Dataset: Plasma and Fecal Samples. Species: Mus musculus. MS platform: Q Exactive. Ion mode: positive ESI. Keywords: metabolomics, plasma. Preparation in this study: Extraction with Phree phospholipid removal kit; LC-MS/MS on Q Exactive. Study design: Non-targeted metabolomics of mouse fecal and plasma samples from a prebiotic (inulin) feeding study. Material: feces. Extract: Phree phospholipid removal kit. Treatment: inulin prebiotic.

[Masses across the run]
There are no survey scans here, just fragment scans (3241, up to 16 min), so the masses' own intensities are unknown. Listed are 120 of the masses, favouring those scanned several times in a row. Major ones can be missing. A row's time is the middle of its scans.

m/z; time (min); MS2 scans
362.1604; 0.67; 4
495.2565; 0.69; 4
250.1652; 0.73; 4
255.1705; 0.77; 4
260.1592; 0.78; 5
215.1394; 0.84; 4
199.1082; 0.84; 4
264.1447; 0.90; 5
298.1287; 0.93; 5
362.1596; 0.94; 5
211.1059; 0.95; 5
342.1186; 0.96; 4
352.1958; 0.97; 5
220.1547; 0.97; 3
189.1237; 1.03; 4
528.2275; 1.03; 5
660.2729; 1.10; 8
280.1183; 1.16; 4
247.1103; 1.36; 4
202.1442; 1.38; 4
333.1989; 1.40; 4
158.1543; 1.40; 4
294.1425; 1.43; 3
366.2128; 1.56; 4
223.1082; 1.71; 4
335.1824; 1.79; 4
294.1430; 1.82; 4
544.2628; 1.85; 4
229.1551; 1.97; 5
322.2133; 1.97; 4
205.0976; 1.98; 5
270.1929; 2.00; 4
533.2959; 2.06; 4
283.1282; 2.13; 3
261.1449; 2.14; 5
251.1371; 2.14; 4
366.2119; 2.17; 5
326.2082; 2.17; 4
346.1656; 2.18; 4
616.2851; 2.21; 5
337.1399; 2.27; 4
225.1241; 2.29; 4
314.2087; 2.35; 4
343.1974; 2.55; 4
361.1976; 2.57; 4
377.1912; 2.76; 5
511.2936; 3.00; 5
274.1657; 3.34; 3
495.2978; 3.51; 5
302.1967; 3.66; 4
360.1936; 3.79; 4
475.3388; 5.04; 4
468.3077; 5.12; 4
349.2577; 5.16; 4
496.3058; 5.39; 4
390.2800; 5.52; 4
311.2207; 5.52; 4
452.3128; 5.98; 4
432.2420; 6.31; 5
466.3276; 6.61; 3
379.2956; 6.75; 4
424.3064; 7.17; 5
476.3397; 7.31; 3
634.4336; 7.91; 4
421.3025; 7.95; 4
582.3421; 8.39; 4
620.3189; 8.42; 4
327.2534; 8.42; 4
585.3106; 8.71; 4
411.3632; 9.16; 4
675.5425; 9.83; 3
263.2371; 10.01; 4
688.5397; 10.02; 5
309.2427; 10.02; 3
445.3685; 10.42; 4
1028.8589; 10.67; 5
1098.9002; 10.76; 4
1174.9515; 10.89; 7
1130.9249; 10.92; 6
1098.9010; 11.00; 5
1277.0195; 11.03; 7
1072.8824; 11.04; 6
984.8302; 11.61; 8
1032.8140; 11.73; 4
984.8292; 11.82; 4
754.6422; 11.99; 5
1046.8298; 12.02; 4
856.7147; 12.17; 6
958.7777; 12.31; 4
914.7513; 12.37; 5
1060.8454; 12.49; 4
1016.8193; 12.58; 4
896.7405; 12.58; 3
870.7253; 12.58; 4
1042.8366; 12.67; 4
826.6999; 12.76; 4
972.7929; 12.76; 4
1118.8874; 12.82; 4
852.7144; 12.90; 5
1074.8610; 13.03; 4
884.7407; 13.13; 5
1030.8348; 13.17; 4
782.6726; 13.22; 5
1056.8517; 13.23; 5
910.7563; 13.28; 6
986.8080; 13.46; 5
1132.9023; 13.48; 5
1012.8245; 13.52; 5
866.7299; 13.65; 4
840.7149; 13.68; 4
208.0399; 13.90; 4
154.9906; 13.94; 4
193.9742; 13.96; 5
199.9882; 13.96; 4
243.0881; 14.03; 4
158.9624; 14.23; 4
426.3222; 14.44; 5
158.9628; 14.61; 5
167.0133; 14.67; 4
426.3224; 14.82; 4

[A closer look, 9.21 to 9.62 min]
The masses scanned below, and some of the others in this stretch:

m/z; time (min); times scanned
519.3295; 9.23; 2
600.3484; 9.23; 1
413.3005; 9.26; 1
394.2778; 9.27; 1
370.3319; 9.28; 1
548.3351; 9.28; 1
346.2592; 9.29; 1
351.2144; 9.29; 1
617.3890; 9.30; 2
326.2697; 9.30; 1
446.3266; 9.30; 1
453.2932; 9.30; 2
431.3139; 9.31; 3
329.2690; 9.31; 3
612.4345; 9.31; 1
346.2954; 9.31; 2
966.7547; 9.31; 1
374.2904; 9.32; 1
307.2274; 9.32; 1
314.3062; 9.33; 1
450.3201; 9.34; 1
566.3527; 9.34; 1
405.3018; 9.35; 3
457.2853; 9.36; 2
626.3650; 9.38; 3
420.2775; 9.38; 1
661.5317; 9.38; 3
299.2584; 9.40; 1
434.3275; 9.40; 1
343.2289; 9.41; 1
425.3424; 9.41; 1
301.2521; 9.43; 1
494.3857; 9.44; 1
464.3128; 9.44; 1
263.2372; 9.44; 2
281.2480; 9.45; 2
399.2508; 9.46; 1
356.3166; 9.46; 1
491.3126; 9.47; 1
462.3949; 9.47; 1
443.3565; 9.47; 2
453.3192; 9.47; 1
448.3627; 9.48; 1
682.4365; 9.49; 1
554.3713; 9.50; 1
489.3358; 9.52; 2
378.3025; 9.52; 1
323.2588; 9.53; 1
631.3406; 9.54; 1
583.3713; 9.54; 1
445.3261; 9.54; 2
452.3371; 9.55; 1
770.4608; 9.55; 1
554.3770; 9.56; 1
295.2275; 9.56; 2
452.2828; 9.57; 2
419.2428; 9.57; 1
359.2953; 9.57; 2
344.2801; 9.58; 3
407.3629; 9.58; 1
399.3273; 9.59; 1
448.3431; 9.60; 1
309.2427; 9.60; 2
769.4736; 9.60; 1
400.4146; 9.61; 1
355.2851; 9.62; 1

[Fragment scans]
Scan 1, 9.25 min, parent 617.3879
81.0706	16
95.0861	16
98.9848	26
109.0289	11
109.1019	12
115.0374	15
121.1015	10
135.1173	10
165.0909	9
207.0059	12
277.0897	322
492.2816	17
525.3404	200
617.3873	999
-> Best ion formula, uncertain: C30H58NaO11+. (p = 0.74).
Fragment ions: 617.3873 C30H58NaO11+ precursor; 525.3404 C27H50NaO8+ (C3H8O3 lost); 277.0897 C9H18NaO8+; 115.0374 C3H8NaO3+; 95.0861 C7H11+; 81.0706 C6H9+

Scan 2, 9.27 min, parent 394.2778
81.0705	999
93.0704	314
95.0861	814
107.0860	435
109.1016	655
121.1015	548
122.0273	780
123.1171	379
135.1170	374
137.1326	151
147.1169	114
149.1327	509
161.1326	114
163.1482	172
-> Tentatively S-geranylgeranyl-cysteine, CC(C)=CCCC(C)=CCCC(C)=CCCC(C)=CCSCC(N)C(=O)O (C23H39NO2S, [M+H]+). (p = 0.59). Class: Prenol lipids.
Fragment ions: 163.1482 C12H19+; 161.1326 C12H17+; 149.1327 C11H17+; 147.1169 C11H15+; 137.1326 C10H17+; 135.1170 C10H15+; 123.1171 C9H15+; 122.0273 C3H8NO2S+; 121.1015 C9H13+; 109.1016 C8H13+; 107.0860 C8H11+; 95.0861 C7H11+; 93.0704 C7H9+; 81.0705 C6H9+
Structure candidates for C23H39NO2S [M+H]+, most likely first: S-geranylgeranyl-cysteine, CC(C)=CCCC(C)=CCCC(C)=CCCC(C)=CCSCC(N)C(=O)O, p=0.59; CC(C)=CCCC(C)=CCC(C=C(C)CCC=C(C)C)SCC(N)C(=O)O, p=0.06; CC(C)=CCCC(C)=CCCC(C)=CCCC(C)=CCNC(CS)C(=O)O, p=0.05; CC(C)=CCCC(C)=CCCC(C)=CCCC(C)=CCOC(=O)C(N)CS, p=0.03; none of these, p=0.27

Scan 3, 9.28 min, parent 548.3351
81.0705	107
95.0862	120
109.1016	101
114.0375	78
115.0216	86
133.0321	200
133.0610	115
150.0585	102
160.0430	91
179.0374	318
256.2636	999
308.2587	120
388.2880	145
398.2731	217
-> Best ion formula, uncertain: C26H50N3O7S+. This scan alone may not settle the call. (p = 0.73).
Fragment ions: 398.2731 C22H40NO3S+; 388.2880 C21H42NO3S+; 308.2587 C19H34NO2+; 256.2636 C16H34NO+; 179.0374 C6H11O4S+; 160.0430 C6H10NO2S+; 150.0585 C5H12NO2S+; 133.0610 C4H9N2O3+; 133.0321 C5H9O2S+; 115.0216 C5H7OS+; 114.0375 C5H8NS+; 109.1016 C8H13+; 95.0862 C7H11+; 81.0705 C6H9+

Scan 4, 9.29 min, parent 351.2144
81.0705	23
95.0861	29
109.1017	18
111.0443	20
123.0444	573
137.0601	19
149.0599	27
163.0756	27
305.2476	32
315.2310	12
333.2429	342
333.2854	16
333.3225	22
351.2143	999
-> Best ion formula, uncertain: C18H32NaO5+. This ion alone may not settle the call. (p = 0.69).
Fragment ions: 351.2143 C18H32NaO5+ precursor; 163.0756 C10H11O2+; 149.0599 C9H9O2+; 123.0444 C7H7O2+; 95.0861 C7H11+; 81.0705 C6H9+

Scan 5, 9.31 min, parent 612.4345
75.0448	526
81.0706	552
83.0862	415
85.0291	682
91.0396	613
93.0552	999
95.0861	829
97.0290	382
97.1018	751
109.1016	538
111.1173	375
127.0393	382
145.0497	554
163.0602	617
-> Likely formula C30H58O11 ([M+NH4]+, ion C30H62NO11+). (p = 0.82).
Fragment ions: 163.0602 C6H11O5+; 145.0497 C6H9O4+; 127.0393 C6H7O3+; 111.1173 C8H15+; 109.1016 C8H13+; 97.1018 C7H13+; 97.0290 C5H5O2+; 95.0861 C7H11+; 93.0552 C3H9O3+; 91.0396 C3H7O3+; 85.0291 C4H5O2+; 83.0862 C6H11+; 81.0706 C6H9+; 75.0448 C3H7O2+

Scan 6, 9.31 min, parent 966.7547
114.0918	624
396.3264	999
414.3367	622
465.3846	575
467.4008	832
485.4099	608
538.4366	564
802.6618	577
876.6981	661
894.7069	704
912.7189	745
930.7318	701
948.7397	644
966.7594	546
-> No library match. No formula scored well. Precursor loses 2 H2O to 930.7318. By mass alone: 114.0918 C6H12NO+.

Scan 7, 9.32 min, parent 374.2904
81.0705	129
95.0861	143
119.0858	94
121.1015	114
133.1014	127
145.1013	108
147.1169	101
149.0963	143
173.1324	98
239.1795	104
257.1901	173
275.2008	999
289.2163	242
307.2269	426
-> Likely formula C20H36O5 ([M+NH4]+, ion C20H40NO5+). (p = 0.78).
Fragment ions: 307.2269 C19H31O3+; 289.2163 C19H29O2+; 275.2008 C18H27O2+; 257.1901 C18H25O+; 173.1324 C13H17+; 149.0963 C10H13O+; 147.1169 C11H15+; 145.1013 C11H13+; 133.1014 C10H13+; 121.1015 C9H13+; 119.0858 C9H11+; 95.0861 C7H11+; 81.0705 C6H9+

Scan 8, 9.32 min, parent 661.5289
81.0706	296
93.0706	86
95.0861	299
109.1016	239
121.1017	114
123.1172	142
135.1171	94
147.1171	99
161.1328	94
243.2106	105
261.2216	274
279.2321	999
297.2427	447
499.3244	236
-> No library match. Candidate ion formulas, none certain: C37H73O9+ 0.20; C36H74N2O6P+ 0.19. By mass alone: 161.1328 C12H17+, 147.1171 C11H15+, 135.1171 C10H15+, 123.1172 C9H15+, 121.1017 C9H13+, 109.1016 C8H13+, 95.0861 C7H11+, 93.0706 C7H9+, 81.0706 C6H9+.

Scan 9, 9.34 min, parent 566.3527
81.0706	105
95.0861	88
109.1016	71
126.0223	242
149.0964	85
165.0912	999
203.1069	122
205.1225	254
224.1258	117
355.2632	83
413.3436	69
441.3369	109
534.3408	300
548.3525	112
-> Best ion formula, uncertain: C31H52NO6S+. (p = 0.80).
Fragment ions: 441.3369 C29H45O3+; 355.2632 C24H35O2+; 205.1225 C13H17O2+; 203.1069 C13H15O2+; 165.0912 C10H13O2+; 149.0964 C10H13O+; 126.0223 C2H8NO3S+; 109.1016 C8H13+; 95.0861 C7H11+; 81.0706 C6H9+

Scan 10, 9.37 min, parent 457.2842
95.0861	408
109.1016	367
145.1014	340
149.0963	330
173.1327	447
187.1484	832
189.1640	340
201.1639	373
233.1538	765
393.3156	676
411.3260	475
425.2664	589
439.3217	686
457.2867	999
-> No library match. No formula scored well. By mass alone: 173.1327 C13H17+, 149.0963 C10H13O+, 145.1014 C11H13+, 109.1016 C8H13+, 95.0861 C7H11+.

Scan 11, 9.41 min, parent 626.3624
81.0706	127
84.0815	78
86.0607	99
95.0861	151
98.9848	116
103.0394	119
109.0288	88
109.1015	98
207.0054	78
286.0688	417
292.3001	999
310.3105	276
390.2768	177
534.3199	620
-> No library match. No formula scored well. By mass alone: 109.1015 C8H13+, 109.0288 C6H5O2+, 103.0394 C4H7O3+, 95.0861 C7H11+, 86.0607 C4H8NO+, 84.0815 C5H10N+, 81.0706 C6H9+.

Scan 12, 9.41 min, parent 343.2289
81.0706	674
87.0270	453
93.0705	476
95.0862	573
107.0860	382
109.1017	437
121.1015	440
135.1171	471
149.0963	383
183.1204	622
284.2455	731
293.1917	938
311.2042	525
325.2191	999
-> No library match. No formula scored well. Precursor loses H2O to 325.2191, CH4O to 311.2042. By mass alone: 149.0963 C10H13O+, 135.1171 C10H15+, 121.1015 C9H13+, 109.1017 C8H13+, 107.0860 C8H11+, 95.0862 C7H11+, 93.0705 C7H9+, 81.0706 C6H9+.

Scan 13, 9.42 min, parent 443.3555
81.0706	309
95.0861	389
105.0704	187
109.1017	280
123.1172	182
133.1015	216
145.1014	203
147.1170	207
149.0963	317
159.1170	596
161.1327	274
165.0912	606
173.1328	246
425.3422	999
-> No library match. No formula scored well. By mass alone: 173.1328 C13H17+, 161.1327 C12H17+, 159.1170 C12H15+, 147.1170 C11H15+, 145.1014 C11H13+, 133.1015 C10H13+, 123.1172 C9H15+, 109.1017 C8H13+, 105.0704 C8H9+, 95.0861 C7H11+, 81.0706 C6H9+.

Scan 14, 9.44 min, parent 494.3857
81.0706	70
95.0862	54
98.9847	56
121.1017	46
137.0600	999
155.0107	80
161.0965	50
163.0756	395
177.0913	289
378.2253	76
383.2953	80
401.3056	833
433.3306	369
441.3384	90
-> Best ion formula, uncertain: C29H52NO5+. (p = 0.50).
Fragment ions: 441.3384 C29H45O3+ (2 H2O + NH3 lost); 433.3306 C27H45O4+ (C2H7NO lost); 401.3056 C26H41O3+; 383.2953 C26H39O2+; 177.0913 C11H13O2+; 163.0756 C10H11O2+; 161.0965 C11H13O+; 137.0600 C8H9O2+; 121.1017 C9H13+; 95.0862 C7H11+; 81.0706 C6H9+

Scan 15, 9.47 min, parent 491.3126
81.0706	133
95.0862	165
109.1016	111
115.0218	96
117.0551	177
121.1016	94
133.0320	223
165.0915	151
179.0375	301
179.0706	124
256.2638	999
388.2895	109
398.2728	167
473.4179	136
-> Likely formula C24H46N2O6S ([M+H]+, ion C24H47N2O6S+). (p = 0.87). Class: Carboxylic acids and derivatives.
Fragment ions: 398.2728 C22H40NO3S+ (C2H7NO3 lost); 388.2895 C21H42NO3S+; 256.2638 C16H34NO+; 179.0706 C10H11O3+; 179.0375 C6H11O4S+; 165.0915 C10H13O2+; 133.0320 C5H9O2S+; 121.1016 C9H13+; 117.0551 C5H9O3+; 115.0218 C5H7OS+; 109.1016 C8H13+; 95.0862 C7H11+; 81.0706 C6H9+
Structure candidates for C24H46N2O6S [M+H]+, most likely first: CCCCCCCCCCCCCCCC(=O)NC(CSCC(O)CO)C(=O)NCC(=O)O (in silico), p=0.21; none of these, p=0.79

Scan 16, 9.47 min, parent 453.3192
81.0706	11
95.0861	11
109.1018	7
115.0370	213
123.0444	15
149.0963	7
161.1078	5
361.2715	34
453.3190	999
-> Likely formula C24H46O6 ([M+Na]+, ion C24H46NaO6+). (p = 0.70).
Fragment ions: 453.3190 C24H46NaO6+ precursor; 361.2715 C21H38NaO3+ (C3H8O3 lost); 123.0444 C7H7O2+; 115.0370 C3H8NaO3+; 95.0861 C7H11+; 81.0706 C6H9+

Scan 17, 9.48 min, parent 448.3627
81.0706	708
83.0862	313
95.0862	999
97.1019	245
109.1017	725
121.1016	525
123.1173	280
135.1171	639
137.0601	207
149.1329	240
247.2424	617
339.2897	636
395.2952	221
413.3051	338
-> Appears at about the same time as scan 16, and together they fit one molecule, C24H46O6, as [M+Na]+ there and [M+NH4]+ here. The ion is then C24H50NO6+.
Fragment ions: 339.2897 C21H39O3+; 149.1329 C11H17+; 137.0601 C8H9O2+; 135.1171 C10H15+; 123.1173 C9H15+; 121.1016 C9H13+; 109.1017 C8H13+; 97.1019 C7H13+; 95.0862 C7H11+; 83.0862 C6H11+; 81.0706 C6H9+
Structure candidates for C24H46O6 [M+NH4]+, most likely first: Diglyceryl monooleate, CCCCCCCCC=CCCCCCCCC(=O)OCC(O)COCC(O)CO, p=0.23; [2-(2,3-dihydroxypropoxy)-3-hydroxypropyl] octadec-9-enoate, CCCCCCCCC=CCCCCCCCC(=O)OCC(CO)OCC(O)CO, p=0.09; CCCCCCCCC=CCCCCCCCC(=O)OC(CO)COCC(O)CO, p=0.08; none of these, p=0.60

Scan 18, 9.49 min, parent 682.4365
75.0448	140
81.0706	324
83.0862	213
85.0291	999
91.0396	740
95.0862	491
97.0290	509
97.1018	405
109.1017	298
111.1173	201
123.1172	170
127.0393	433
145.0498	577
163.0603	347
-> Likely formula C33H60O13 ([M+NH4]+, ion C33H64NO13+). (p = 0.71).
Fragment ions: 163.0603 C6H11O5+; 145.0498 C6H9O4+; 127.0393 C6H7O3+; 123.1172 C9H15+; 111.1173 C8H15+; 109.1017 C8H13+; 97.1018 C7H13+; 97.0290 C5H5O2+; 95.0862 C7H11+; 91.0396 C3H7O3+; 85.0291 C4H5O2+; 83.0862 C6H11+; 81.0706 C6H9+; 75.0448 C3H7O2+

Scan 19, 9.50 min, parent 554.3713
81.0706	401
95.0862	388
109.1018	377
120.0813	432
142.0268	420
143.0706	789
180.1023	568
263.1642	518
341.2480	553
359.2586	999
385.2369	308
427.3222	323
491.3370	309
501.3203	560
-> Best ion formula, uncertain: C30H52NO8+. (p = 0.54).
Fragment ions: 501.3203 C30H45O6+ (2 H2O + NH3 lost); 491.3370 C29H47O6+ (CH5NO2 lost); 427.3222 C28H43O3+; 359.2586 C23H35O3+; 263.1642 C16H23O3+; 180.1023 C10H14NO2+; 143.0706 C7H11O3+; 142.0268 C6H6O4+•; 109.1018 C8H13+; 95.0862 C7H11+; 81.0706 C6H9+

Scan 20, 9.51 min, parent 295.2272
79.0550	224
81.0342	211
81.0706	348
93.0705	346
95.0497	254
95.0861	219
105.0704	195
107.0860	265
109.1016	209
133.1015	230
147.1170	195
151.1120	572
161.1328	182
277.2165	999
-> Likely formula C18H30O3 ([M+H]+, ion C18H31O3+). (p = 0.98). Class: Fatty Acyls.
Fragment ions: 277.2165 C18H29O2+ (H2O lost); 161.1328 C12H17+; 151.1120 C10H15O+; 147.1170 C11H15+; 133.1015 C10H13+; 109.1016 C8H13+; 107.0860 C8H11+; 105.0704 C8H9+; 95.0861 C7H11+; 95.0497 C6H7O+; 93.0705 C7H9+; 81.0706 C6H9+; 81.0342 C5H5O+; 79.0550 C6H7+

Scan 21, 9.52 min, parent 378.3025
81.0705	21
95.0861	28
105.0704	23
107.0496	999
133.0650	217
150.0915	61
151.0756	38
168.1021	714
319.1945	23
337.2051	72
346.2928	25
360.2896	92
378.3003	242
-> The ion is C23H40NO3+. (p = 1.00). Class: Benzene and substituted derivatives.
Fragment ions: 378.3003 C23H40NO3+ precursor; 360.2896 C23H38NO2+ (H2O lost); 168.1021 C9H14NO2+; 150.0915 C9H12NO+; 133.0650 C9H9O+; 107.0496 C7H7O+

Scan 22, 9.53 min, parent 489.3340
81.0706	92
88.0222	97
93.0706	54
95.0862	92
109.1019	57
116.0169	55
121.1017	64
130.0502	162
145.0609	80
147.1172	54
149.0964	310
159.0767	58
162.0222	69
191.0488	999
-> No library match. Candidate ion formulas, none certain: C28H45N2O5+ 0.18. By mass alone: 159.0767 C6H11N2O3+, 149.0964 C10H13O+, 147.1172 C11H15+, 145.0609 C5H9N2O3+, 130.0502 C5H8NO3+, 121.1017 C9H13+, 109.1019 C8H13+, 95.0862 C7H11+, 93.0706 C7H9+, 81.0706 C6H9+.

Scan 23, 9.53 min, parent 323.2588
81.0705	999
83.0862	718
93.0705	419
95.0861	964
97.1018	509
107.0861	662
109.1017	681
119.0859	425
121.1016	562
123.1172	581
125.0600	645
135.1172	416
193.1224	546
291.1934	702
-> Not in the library, but it fragments like FA 20:3 offset by +15.9949 = +O. So [M+H]+ of C20H34O3. Treat the relationship as a lead only.
Fragment ions: 193.1224 C12H17O2+; 135.1172 C10H15+; 123.1172 C9H15+; 121.1016 C9H13+; 119.0859 C9H11+; 109.1017 C8H13+; 107.0861 C8H11+; 97.1018 C7H13+; 95.0861 C7H11+; 93.0705 C7H9+; 83.0862 C6H11+; 81.0705 C6H9+

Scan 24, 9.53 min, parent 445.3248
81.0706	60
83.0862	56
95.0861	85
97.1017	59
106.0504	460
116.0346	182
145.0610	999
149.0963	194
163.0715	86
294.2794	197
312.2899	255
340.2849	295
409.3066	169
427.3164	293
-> Likely formula C23H44N2O6 ([M+H]+, ion C23H45N2O6+). (p = 0.99). Class: Carboxylic acids and derivatives.
Fragment ions: 427.3164 C23H43N2O5+ (H2O lost); 409.3066 C23H41N2O4+ (2 H2O lost); 340.2849 C20H38NO3+; 312.2899 C19H38NO2+; 294.2794 C19H36NO+; 163.0715 C5H11N2O4+; 149.0963 C10H13O+; 145.0610 C5H9N2O3+; 116.0346 C4H6NO3+; 106.0504 C3H8NO3+; 97.1017 C7H13+; 95.0861 C7H11+; 83.0862 C6H11+; 81.0706 C6H9+
Structure candidates for C23H44N2O6 [M+H]+, most likely first: CCCCCCCCCCCCCCCC(O)CC(=O)NCC(=O)NC(CO)C(=O)O (in silico), p=0.21; none of these, p=0.79

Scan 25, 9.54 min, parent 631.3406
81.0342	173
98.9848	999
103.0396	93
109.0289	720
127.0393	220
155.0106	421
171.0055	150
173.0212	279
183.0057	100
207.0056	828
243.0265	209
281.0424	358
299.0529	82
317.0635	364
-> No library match. No formula scored well. By mass alone: 127.0393 C6H7O3+, 109.0289 C6H5O2+, 103.0396 C4H7O3+, 81.0342 C5H5O+.

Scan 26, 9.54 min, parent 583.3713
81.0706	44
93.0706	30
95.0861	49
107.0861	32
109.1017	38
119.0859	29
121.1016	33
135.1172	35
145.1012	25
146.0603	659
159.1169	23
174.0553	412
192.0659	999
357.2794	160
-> Likely formula C34H47NO6 ([M+NH4]+, ion C34H51N2O6+). (p = 0.80). Class: Steroids and steroid derivatives.
Fragment ions: 357.2794 C24H37O2+; 192.0659 C10H10NO3+; 174.0553 C10H8NO2+; 146.0603 C9H8NO+; 95.0861 C7H11+; 81.0706 C6H9+
Structure candidates for C34H47NO6 [M+NH4]+, most likely first: CC(CCC(=O)O)C1CCC2C3C(O)CC4CC(OC(=O)CC5C(=O)Nc6ccccc65)CCC4(C)C3CCC12C (in silico), p=0.13; CC(CCC(=O)O)C1CCC2C3CC(O)C4CC(OC(=O)CC5C(=O)Nc6ccccc65)CCC4(C)C3CCC12C (in silico), p=0.07; none of these, p=0.80

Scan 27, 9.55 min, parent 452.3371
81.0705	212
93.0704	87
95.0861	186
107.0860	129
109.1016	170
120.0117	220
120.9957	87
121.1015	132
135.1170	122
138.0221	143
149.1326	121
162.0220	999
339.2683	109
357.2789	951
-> Likely formula C26H42O5 ([M+NH4]+, ion C26H46NO5+). (p = 0.86). Class: Steroids and steroid derivatives.
Fragment ions: 357.2789 C24H37O2+; 339.2683 C24H35O+; 149.1326 C11H17+; 135.1170 C10H15+; 121.1015 C9H13+; 109.1016 C8H13+; 107.0860 C8H11+; 95.0861 C7H11+; 93.0704 C7H9+; 81.0705 C6H9+
Structure candidates for C26H42O5 [M+NH4]+, most likely first: CC(=O)OC1CC2CC(O)CCC2(C)C2CCC3(C)C(C(C)CCC(=O)O)CCC3C12, p=0.19; CC(=O)OC1CC2C(CCC3CC(O)CCC32C)C2CCC(C(C)CCC(=O)O)C12C, p=0.13; CC(=O)OC1CCC2(C)C(C1)CC(O)C1C2CCC2(C)C(C(C)CCC(=O)O)CCC12, p=0.03; none of these, p=0.65

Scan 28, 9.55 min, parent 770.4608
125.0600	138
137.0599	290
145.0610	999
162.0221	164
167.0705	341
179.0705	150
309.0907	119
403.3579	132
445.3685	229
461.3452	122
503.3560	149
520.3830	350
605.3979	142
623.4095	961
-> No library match. No formula scored well. By mass alone: 145.0610 C5H9N2O3+, 125.0600 C7H9O2+.

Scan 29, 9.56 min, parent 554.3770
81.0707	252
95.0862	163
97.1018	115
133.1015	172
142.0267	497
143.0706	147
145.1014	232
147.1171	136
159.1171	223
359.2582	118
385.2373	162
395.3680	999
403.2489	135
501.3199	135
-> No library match. No formula scored well. By mass alone: 159.1171 C12H15+, 147.1171 C11H15+, 145.1014 C11H13+, 143.0706 C7H11O3+, 133.1015 C10H13+, 97.1018 C7H13+, 95.0862 C7H11+, 81.0707 C6H9+.

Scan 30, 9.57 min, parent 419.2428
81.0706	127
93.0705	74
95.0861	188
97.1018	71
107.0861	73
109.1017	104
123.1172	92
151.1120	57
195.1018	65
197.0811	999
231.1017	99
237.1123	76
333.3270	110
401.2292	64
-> Likely formula C24H34O6 ([M+H]+, ion C24H35O6+). (p = 0.84).
Fragment ions: 237.1123 C13H17O4+; 231.1017 C14H15O3+; 197.0811 C10H13O4+; 195.1018 C11H15O3+; 151.1120 C10H15O+; 123.1172 C9H15+; 109.1017 C8H13+; 107.0861 C8H11+; 97.1018 C7H13+; 95.0861 C7H11+; 93.0705 C7H9+; 81.0706 C6H9+
Structure candidates for C24H34O6 [M+H]+, most likely first: COC1=C(OC)C(=O)C(CC=C(C)CCC=C(C)CCCC(C)C(=O)O)=C(C)C1=O (in silico), p=0.11; none of these, p=0.89

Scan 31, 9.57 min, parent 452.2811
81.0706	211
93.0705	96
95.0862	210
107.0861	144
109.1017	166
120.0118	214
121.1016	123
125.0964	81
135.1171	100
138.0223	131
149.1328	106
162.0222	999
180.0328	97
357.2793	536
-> Best ion formula, uncertain: C25H42NO4S+. (p = 0.74).
Fragment ions: 357.2793 C24H37O2+ (CH5NO2S lost); 180.0328 C5H10NO4S+; 162.0222 C5H8NO3S+; 149.1328 C11H17+; 138.0223 C3H8NO3S+; 135.1171 C10H15+; 125.0964 C8H13O+; 121.1016 C9H13+; 120.0118 C3H6NO2S+; 109.1017 C8H13+; 107.0861 C8H11+; 95.0862 C7H11+; 93.0705 C7H9+; 81.0706 C6H9+
Structure candidates for C25H41NO4S [M+H]+, most likely first: CC(=O)NC(CS(=O)CC=C(C)CCC=C(C)CCC=C(C)CCC=C(C)C)C(=O)O, p=0.52; none of these, p=0.48

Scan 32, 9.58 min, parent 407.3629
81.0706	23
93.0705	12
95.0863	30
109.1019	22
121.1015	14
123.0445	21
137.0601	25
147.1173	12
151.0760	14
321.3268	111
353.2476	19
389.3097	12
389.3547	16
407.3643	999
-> Formula C25H46N2O2 ([M+H]+), rings plus double bonds: 4. No structure assigned.
Fragment ions: 407.3643 C25H47N2O2+ precursor; 389.3547 C25H45N2O+ (H2O lost); 321.3268 C21H41N2+ (C4H6O2 lost); 151.0760 C9H11O2+; 147.1173 C11H15+; 137.0601 C8H9O2+; 123.0445 C7H7O2+; 121.1015 C9H13+; 109.1019 C8H13+; 95.0863 C7H11+; 93.0705 C7H9+; 81.0706 C6H9+

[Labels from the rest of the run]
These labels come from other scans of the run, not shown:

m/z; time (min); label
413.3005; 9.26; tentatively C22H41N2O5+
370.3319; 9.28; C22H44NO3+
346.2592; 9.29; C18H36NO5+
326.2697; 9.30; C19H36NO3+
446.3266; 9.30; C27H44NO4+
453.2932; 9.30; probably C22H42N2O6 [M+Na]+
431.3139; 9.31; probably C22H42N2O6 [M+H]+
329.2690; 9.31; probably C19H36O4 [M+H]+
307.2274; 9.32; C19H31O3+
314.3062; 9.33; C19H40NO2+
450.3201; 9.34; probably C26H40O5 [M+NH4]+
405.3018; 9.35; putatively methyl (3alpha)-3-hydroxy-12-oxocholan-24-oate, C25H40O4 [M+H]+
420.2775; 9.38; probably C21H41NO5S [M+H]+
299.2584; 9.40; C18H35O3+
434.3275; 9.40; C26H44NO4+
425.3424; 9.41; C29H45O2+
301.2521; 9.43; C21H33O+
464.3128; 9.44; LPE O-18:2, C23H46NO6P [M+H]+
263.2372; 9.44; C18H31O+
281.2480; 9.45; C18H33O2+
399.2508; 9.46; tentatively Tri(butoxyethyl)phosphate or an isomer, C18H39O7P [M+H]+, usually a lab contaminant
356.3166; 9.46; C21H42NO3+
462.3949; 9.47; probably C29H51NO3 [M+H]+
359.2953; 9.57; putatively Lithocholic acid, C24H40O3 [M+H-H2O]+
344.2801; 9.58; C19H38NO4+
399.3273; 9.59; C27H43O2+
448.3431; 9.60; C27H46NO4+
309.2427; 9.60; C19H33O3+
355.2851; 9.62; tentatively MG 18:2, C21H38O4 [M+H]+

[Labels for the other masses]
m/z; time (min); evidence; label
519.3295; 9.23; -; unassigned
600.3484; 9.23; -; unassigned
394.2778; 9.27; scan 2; tentatively S-geranylgeranyl-cysteine, C23H39NO2S [M+H]+
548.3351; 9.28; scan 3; tentatively C26H50N3O7S+
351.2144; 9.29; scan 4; tentatively C18H32NaO5+
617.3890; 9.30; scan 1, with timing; probably [M+Na]+ of the molecule that gives 612.4345 (C30H58O11)
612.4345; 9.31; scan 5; probably C30H58O11 [M+NH4]+
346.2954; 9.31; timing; probably [M+NH4]+ of the molecule that gives 329.2690 (C19H36O4)
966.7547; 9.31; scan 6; unassigned
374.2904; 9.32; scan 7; probably C20H36O5 [M+NH4]+
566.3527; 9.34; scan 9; tentatively C31H52NO6S+
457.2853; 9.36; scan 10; unassigned
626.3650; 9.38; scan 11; unassigned
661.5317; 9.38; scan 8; unassigned
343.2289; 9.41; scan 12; unassigned
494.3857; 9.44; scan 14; tentatively C29H52NO5+
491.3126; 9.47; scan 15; probably C24H46N2O6S [M+H]+
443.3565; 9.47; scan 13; unassigned
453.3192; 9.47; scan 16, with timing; probably [M+Na]+ of the molecule that gives 448.3627 (C24H46O6)
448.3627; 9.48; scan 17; probably C24H46O6 [M+NH4]+
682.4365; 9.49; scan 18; probably C33H60O13 [M+NH4]+
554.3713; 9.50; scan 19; tentatively C30H52NO8+
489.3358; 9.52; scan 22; unassigned
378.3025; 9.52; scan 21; C23H40NO3+
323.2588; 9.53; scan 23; probably C20H34O3 [M+H]+
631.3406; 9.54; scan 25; unassigned
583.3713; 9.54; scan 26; probably C34H47NO6 [M+NH4]+
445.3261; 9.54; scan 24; probably C23H44N2O6 [M+H]+
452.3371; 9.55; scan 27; probably C26H42O5 [M+NH4]+
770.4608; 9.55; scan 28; unassigned
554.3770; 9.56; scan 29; unassigned
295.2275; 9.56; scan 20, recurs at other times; probably C18H30O3 [M+H]+ (perhaps background, or a peak's tail)
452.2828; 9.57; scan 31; tentatively C25H42NO4S+
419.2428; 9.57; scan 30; probably C24H34O6 [M+H]+
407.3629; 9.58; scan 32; probably C25H46N2O2 [M+H]+
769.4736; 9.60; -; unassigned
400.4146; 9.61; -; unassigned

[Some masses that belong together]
- At 9.31 min, 2 masses probably come from one molecule, C19H36O4: 329.2690 [M+H]+ and 346.2954 [M+NH4]+.
- At 9.31 min, 2 masses probably come from one molecule, C30H58O11: 612.4345 [M+NH4]+ and 617.3890 [M+Na]+.
- At 9.48 min, 2 masses probably come from one molecule, C24H46O6: 448.3627 [M+NH4]+ and 453.3192 [M+Na]+.